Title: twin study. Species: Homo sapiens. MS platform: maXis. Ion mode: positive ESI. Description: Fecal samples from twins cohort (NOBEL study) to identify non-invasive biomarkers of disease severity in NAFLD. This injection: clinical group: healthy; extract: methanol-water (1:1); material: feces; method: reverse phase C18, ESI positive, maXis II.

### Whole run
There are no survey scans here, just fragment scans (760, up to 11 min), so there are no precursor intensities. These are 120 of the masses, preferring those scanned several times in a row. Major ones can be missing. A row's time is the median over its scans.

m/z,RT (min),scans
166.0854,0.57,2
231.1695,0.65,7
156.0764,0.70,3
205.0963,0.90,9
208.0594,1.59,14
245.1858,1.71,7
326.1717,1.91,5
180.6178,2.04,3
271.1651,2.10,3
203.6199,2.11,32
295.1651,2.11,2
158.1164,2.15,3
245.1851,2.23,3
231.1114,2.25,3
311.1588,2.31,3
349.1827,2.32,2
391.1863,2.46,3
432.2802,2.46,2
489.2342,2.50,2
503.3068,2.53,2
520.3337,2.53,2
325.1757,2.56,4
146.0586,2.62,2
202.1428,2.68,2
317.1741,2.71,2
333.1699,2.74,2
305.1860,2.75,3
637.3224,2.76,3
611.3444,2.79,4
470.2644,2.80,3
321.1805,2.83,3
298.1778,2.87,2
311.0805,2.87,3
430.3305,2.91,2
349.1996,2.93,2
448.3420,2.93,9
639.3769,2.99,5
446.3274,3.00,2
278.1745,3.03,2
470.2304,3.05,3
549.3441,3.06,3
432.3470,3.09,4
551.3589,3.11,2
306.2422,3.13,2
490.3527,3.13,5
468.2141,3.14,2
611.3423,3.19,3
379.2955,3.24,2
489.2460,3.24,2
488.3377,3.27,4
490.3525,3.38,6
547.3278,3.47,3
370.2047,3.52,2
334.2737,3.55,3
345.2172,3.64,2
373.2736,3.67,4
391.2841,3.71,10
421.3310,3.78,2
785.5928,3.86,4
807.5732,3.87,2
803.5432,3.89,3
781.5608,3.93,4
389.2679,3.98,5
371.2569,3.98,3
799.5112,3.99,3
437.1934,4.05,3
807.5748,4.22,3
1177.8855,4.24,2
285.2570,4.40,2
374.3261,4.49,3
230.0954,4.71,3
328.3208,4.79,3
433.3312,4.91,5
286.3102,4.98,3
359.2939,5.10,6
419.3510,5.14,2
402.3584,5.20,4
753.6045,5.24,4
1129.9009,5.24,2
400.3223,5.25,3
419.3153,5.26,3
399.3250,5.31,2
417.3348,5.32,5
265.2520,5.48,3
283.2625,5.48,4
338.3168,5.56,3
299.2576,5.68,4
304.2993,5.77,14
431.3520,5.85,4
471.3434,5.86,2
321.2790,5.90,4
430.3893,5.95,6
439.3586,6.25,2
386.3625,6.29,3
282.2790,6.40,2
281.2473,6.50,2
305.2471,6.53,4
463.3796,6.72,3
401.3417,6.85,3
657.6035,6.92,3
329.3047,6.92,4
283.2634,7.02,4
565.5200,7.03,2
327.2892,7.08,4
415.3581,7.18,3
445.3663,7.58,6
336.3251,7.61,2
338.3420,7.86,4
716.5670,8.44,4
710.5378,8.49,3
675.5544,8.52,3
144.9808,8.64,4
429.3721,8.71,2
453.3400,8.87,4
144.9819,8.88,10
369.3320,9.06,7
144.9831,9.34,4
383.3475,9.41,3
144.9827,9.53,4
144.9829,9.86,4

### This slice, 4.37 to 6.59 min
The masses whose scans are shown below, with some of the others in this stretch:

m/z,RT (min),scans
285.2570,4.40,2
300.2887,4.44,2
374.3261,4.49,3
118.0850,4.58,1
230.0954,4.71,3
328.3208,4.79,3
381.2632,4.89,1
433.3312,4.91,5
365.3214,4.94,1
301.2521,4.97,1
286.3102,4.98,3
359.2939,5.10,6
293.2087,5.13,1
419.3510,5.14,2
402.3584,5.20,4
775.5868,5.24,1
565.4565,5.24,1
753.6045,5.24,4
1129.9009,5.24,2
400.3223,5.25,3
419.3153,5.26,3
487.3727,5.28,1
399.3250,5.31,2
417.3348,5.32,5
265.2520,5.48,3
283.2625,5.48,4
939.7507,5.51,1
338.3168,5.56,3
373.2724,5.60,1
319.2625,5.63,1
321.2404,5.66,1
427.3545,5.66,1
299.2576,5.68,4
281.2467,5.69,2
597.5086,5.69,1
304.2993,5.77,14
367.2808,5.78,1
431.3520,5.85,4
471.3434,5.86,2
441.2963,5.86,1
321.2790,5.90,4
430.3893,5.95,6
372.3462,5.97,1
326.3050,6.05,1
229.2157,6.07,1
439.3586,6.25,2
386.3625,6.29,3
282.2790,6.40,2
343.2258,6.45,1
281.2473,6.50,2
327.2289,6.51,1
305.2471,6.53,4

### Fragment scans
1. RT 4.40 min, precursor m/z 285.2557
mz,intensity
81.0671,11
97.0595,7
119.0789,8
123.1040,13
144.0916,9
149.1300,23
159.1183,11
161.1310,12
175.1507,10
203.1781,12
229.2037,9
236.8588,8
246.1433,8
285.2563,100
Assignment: Ion formula probably C21H33+. This scan alone may not settle the call.

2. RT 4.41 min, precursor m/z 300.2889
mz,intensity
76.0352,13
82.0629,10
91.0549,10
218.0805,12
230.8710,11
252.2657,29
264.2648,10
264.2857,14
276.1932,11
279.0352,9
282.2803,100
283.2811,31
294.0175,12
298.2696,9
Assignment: Ion formula C18H38NO2+; adduct and structure open. This scan alone may not settle the call.

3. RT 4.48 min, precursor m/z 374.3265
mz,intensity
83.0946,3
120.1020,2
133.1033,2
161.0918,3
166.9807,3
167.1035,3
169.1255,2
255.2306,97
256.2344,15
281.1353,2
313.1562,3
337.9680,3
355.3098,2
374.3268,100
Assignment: Ion formula probably C21H44NO4+. This scan alone may not settle the call. (p = 0.88).
Fragment ions:
255.2306 C16H31O2+ (loss of C5H13NO2)
374.3268 C21H44NO4+ (precursor)

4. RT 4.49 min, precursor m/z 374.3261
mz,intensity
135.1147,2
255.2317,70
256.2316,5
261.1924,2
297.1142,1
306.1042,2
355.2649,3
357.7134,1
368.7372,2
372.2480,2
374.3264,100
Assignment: Ion formula probably C21H44NO4+. This scan alone may not settle the call. (p = 0.88).
Fragment ions:
255.2317 C16H31O2+ (loss of C5H13NO2)
374.3264 C21H44NO4+ (precursor)

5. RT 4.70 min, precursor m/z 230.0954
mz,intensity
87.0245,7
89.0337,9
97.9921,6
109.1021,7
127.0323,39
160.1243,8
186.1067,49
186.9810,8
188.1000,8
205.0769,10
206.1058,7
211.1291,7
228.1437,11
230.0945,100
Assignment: Ion formula probably C9H16N3O2S+.

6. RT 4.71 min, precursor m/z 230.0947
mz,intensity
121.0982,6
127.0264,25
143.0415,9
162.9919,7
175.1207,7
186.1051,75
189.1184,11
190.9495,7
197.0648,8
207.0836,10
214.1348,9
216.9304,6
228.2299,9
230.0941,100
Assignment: Ion formula C9H16N3O2S+; adduct and structure open. This scan alone may not settle the call.

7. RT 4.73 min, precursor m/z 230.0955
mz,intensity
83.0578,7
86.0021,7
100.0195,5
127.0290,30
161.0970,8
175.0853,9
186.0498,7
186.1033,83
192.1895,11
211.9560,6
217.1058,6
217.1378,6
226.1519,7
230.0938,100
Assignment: Ion formula C9H16N3O2S+; adduct and structure open.

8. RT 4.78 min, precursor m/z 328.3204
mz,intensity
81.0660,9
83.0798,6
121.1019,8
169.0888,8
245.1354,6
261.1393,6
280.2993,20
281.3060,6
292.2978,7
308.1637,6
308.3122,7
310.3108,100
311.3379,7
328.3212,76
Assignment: Ion formula C20H42NO2+; adduct and structure open. This scan alone may not settle the call.

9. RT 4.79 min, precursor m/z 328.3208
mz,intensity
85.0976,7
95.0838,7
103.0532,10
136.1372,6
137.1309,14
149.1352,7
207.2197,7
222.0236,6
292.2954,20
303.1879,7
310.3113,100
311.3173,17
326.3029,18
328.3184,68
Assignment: Ion formula C20H42NO2+; adduct and structure open. This scan alone may not settle the call.

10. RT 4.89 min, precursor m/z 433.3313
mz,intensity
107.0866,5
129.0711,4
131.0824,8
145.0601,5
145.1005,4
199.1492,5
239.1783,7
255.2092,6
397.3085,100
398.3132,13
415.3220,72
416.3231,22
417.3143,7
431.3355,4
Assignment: Ion formula C27H45O4+; adduct and structure open. This scan alone may not settle the call.

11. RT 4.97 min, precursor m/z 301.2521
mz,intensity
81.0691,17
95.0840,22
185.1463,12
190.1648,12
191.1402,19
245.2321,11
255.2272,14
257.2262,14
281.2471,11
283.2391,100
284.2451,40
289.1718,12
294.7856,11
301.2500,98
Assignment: Ion formula C21H33O+; adduct and structure open. (p = 0.97).
Candidates for C21H32O [M+H]+, with the chance of each:
5alpha-Pregn-2-en-20-one, CC(=O)C1CCC2C3CCC4CC=CCC4(C)C3CCC12C: 7%
C=C1CCC2C3CC=C4CC(C)(O)CCC4(C)C3CCC12C: 4%
C=CC1CCC2C3CC=C4CC(O)CCC4(C)C3CCC12C: 4%
none of these: 85%
Fragment ions:
81.0691 C6H9+
95.0840 C7H11+
257.2262 C19H29+ (loss of C2H4O)
283.2391 C21H31+ (loss of H2O)
301.2500 C21H33O+ (precursor)

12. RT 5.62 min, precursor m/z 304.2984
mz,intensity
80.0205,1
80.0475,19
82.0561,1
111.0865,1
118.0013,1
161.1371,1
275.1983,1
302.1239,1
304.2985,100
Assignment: Ion formula C21H38N+; adduct and structure open. This scan alone may not settle the call.

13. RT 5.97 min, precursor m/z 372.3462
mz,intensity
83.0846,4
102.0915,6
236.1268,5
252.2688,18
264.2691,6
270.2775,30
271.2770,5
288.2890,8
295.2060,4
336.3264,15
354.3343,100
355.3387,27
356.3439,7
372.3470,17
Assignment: A weak lead: Cer 22:0;O2, C22H45NO3, [M+H]+. (p = 0.58).
Fragment ions:
83.0846 C6H11+
102.0915 C5H12NO+
270.2775 C17H36NO+ (loss of C5H10O2)
288.2890 C17H38NO2+ (loss of C5H8O)
354.3343 C22H44NO2+ (loss of H2O)
372.3470 C22H46NO3+ (precursor)

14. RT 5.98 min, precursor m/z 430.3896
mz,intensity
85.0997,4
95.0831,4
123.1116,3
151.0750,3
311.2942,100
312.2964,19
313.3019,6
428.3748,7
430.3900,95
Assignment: Ranked ion formulas (unconfirmed): C25H52NO4+, score 0.55.

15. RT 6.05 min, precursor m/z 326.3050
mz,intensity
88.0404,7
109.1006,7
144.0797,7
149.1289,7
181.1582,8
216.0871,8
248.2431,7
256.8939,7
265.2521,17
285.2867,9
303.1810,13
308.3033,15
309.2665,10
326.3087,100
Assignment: Fragments with one fitting formula: 109.1006 C8H13+.

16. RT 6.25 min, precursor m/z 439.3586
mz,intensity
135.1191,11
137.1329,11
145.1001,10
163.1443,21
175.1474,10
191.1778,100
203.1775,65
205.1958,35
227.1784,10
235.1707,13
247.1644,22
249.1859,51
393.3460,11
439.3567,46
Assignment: Ion formula C30H47O2+; adduct and structure open. This scan alone may not settle the call. (p = 0.96).
Fragment ions:
145.1001 C11H13+
175.1474 C13H19+
191.1778 C14H23+
203.1775 C15H23+
227.1784 C17H23+
439.3567 C30H47O2+ (precursor)

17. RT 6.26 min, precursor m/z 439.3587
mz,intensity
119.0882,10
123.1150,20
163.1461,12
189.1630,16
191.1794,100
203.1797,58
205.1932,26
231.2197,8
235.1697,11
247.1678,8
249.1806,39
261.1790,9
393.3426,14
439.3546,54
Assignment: Ion formula C30H47O2+; adduct and structure open. This scan alone may not settle the call. (p = 0.92).
Fragment ions:
123.1150 C9H15+
163.1461 C12H19+
189.1630 C14H21+
191.1794 C14H23+
205.1932 C15H25+
247.1678 C16H23O2+ (loss of C14H24)
439.3546 C30H47O2+ (precursor)

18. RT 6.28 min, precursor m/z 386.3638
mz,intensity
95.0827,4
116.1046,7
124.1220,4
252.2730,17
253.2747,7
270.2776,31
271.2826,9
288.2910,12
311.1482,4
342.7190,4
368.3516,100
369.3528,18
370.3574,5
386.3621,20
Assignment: A weak lead: Cer 23:0;O2, C23H47NO3, [M+H]+. This scan alone may not settle the call. (p = 0.69).
Fragment ions:
270.2776 C17H36NO+ (loss of C6H12O2)
368.3516 C23H46NO2+ (loss of H2O)
386.3621 C23H48NO3+ (precursor)

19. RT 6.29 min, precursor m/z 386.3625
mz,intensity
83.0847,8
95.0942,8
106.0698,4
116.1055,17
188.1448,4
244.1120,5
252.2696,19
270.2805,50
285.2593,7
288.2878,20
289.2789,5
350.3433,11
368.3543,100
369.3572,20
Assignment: Ion formula C23H48NO3+; adduct and structure open.

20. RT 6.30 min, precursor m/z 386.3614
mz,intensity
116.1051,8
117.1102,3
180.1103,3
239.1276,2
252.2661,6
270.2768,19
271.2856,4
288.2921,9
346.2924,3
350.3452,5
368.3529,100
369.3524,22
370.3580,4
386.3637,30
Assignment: Ion formula C23H48NO3+; adduct and structure open. This scan alone may not settle the call.

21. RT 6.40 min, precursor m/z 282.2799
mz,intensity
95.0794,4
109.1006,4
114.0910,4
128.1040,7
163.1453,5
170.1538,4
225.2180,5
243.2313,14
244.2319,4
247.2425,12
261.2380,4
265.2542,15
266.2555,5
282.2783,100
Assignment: Ion formula probably C18H36NO+.

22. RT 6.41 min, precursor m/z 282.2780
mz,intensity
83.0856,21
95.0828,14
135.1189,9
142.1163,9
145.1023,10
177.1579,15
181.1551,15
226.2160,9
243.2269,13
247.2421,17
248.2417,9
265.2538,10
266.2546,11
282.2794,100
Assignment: Likely the lipid FA 18:1 amide (C18H35NO, [M+H]+).

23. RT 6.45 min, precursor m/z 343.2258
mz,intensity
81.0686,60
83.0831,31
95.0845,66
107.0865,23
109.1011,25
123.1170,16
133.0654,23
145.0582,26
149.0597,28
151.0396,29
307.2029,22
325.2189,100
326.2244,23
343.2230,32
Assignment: Ion formula C22H31O3+; adduct and structure open.

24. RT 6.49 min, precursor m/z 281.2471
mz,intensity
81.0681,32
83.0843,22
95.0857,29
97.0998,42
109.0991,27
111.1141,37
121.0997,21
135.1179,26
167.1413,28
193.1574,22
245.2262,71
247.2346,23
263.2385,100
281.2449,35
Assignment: Ion formula C18H33O2+; adduct and structure open.

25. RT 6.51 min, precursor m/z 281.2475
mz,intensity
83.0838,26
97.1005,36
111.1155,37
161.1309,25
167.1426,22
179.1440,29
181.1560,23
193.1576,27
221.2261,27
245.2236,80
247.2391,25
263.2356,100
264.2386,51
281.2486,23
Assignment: Ion formula C18H33O2+; adduct and structure open.

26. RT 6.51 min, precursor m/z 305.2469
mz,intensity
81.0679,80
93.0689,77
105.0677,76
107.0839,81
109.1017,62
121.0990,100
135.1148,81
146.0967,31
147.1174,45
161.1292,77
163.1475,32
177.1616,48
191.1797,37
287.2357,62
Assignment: Mass differences fit H2O to 287.2357. Fragments with one fitting formula: 163.1475 C12H19+, 93.0689 C7H9+.

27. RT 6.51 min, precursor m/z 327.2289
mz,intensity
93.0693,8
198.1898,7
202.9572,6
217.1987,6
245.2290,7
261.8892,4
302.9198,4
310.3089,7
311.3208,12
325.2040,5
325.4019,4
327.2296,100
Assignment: Ion formula probably C20H32NaO2+. This scan alone may not settle the call.

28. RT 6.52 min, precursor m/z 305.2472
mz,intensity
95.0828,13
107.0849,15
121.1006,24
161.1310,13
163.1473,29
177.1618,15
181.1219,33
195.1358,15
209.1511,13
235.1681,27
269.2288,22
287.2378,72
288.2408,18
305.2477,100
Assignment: Ion C20H33O2+, likely [M+H]+ of C20H32O2; structure open. (p = 0.82).
Fragment ions:
107.0849 C8H11+ (loss of C12H22O2)
121.1006 C9H13+ (loss of C11H20O2)
161.1310 C12H17+ (loss of C8H16O2)
163.1473 C12H19+ (loss of C8H14O2)
177.1618 C13H21+ (loss of C7H12O2)
181.1219 C11H17O2+ (loss of C9H16)
195.1358 C12H19O2+ (loss of C8H14)
209.1511 C13H21O2+ (loss of C7H12)
235.1681 C15H23O2+ (loss of C5H10)
305.2477 C20H33O2+ (precursor)

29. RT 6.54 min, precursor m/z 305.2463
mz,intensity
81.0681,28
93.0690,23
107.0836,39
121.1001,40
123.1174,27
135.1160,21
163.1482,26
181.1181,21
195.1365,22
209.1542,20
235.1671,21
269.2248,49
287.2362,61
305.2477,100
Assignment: Ion formula C20H33O2+; adduct and structure open.

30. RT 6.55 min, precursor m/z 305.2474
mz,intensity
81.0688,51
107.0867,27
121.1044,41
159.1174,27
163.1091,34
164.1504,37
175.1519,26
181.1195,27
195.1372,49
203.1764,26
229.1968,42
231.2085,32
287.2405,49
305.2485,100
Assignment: Fragments with one fitting formula: 81.0688 C6H9+.

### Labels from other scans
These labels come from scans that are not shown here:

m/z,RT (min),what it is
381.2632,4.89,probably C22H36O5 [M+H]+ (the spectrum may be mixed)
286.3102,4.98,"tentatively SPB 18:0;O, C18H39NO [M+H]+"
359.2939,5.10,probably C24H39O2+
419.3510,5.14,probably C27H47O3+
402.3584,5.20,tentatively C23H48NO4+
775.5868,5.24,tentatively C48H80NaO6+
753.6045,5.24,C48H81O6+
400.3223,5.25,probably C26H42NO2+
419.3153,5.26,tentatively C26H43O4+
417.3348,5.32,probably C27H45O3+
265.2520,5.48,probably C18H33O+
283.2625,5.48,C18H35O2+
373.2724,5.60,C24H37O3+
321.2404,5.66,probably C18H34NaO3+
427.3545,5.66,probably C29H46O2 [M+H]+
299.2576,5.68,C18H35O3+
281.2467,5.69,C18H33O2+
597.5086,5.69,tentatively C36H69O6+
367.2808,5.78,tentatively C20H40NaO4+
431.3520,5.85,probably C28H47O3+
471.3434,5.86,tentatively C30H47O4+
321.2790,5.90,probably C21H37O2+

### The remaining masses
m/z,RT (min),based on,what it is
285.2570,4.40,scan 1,tentatively C21H33+
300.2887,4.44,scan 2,probably C18H38NO2+
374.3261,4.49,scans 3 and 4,tentatively C21H44NO4+
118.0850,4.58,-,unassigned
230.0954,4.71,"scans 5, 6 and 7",tentatively C9H16N3O2S+
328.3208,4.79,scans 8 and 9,probably C20H42NO2+
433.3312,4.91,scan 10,probably C27H45O4+
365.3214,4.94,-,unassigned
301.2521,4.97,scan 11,C21H33O+
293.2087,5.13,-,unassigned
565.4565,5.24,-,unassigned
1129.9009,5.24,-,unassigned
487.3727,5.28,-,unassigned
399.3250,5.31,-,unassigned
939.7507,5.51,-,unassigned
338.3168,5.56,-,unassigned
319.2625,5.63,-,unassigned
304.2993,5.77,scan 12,probably C21H38N+
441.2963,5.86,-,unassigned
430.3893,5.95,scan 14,unassigned
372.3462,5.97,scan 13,"tentatively Cer 22:0;O2, C22H45NO3 [M+H]+"
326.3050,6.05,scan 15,unassigned
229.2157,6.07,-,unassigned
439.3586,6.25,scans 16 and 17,probably C30H47O2+
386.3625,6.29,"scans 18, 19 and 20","tentatively Cer 23:0;O2, C23H47NO3 [M+H]+"
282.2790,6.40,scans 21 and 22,"likely FA 18:1 amide, C18H35NO [M+H]+, usually a lab contaminant"
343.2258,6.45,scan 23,probably C22H31O3+
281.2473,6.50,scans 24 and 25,probably C18H33O2+
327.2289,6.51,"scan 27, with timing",probably [M+Na]+ of the molecule that gives 305.2471 (C20H32O2)
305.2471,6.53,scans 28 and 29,probably C20H32O2 [M+H]+

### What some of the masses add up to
- At 6.53 min, 2 masses probably come from one molecule, C20H32O2: 305.2471 [M+H]+ and 327.2289 [M+Na]+.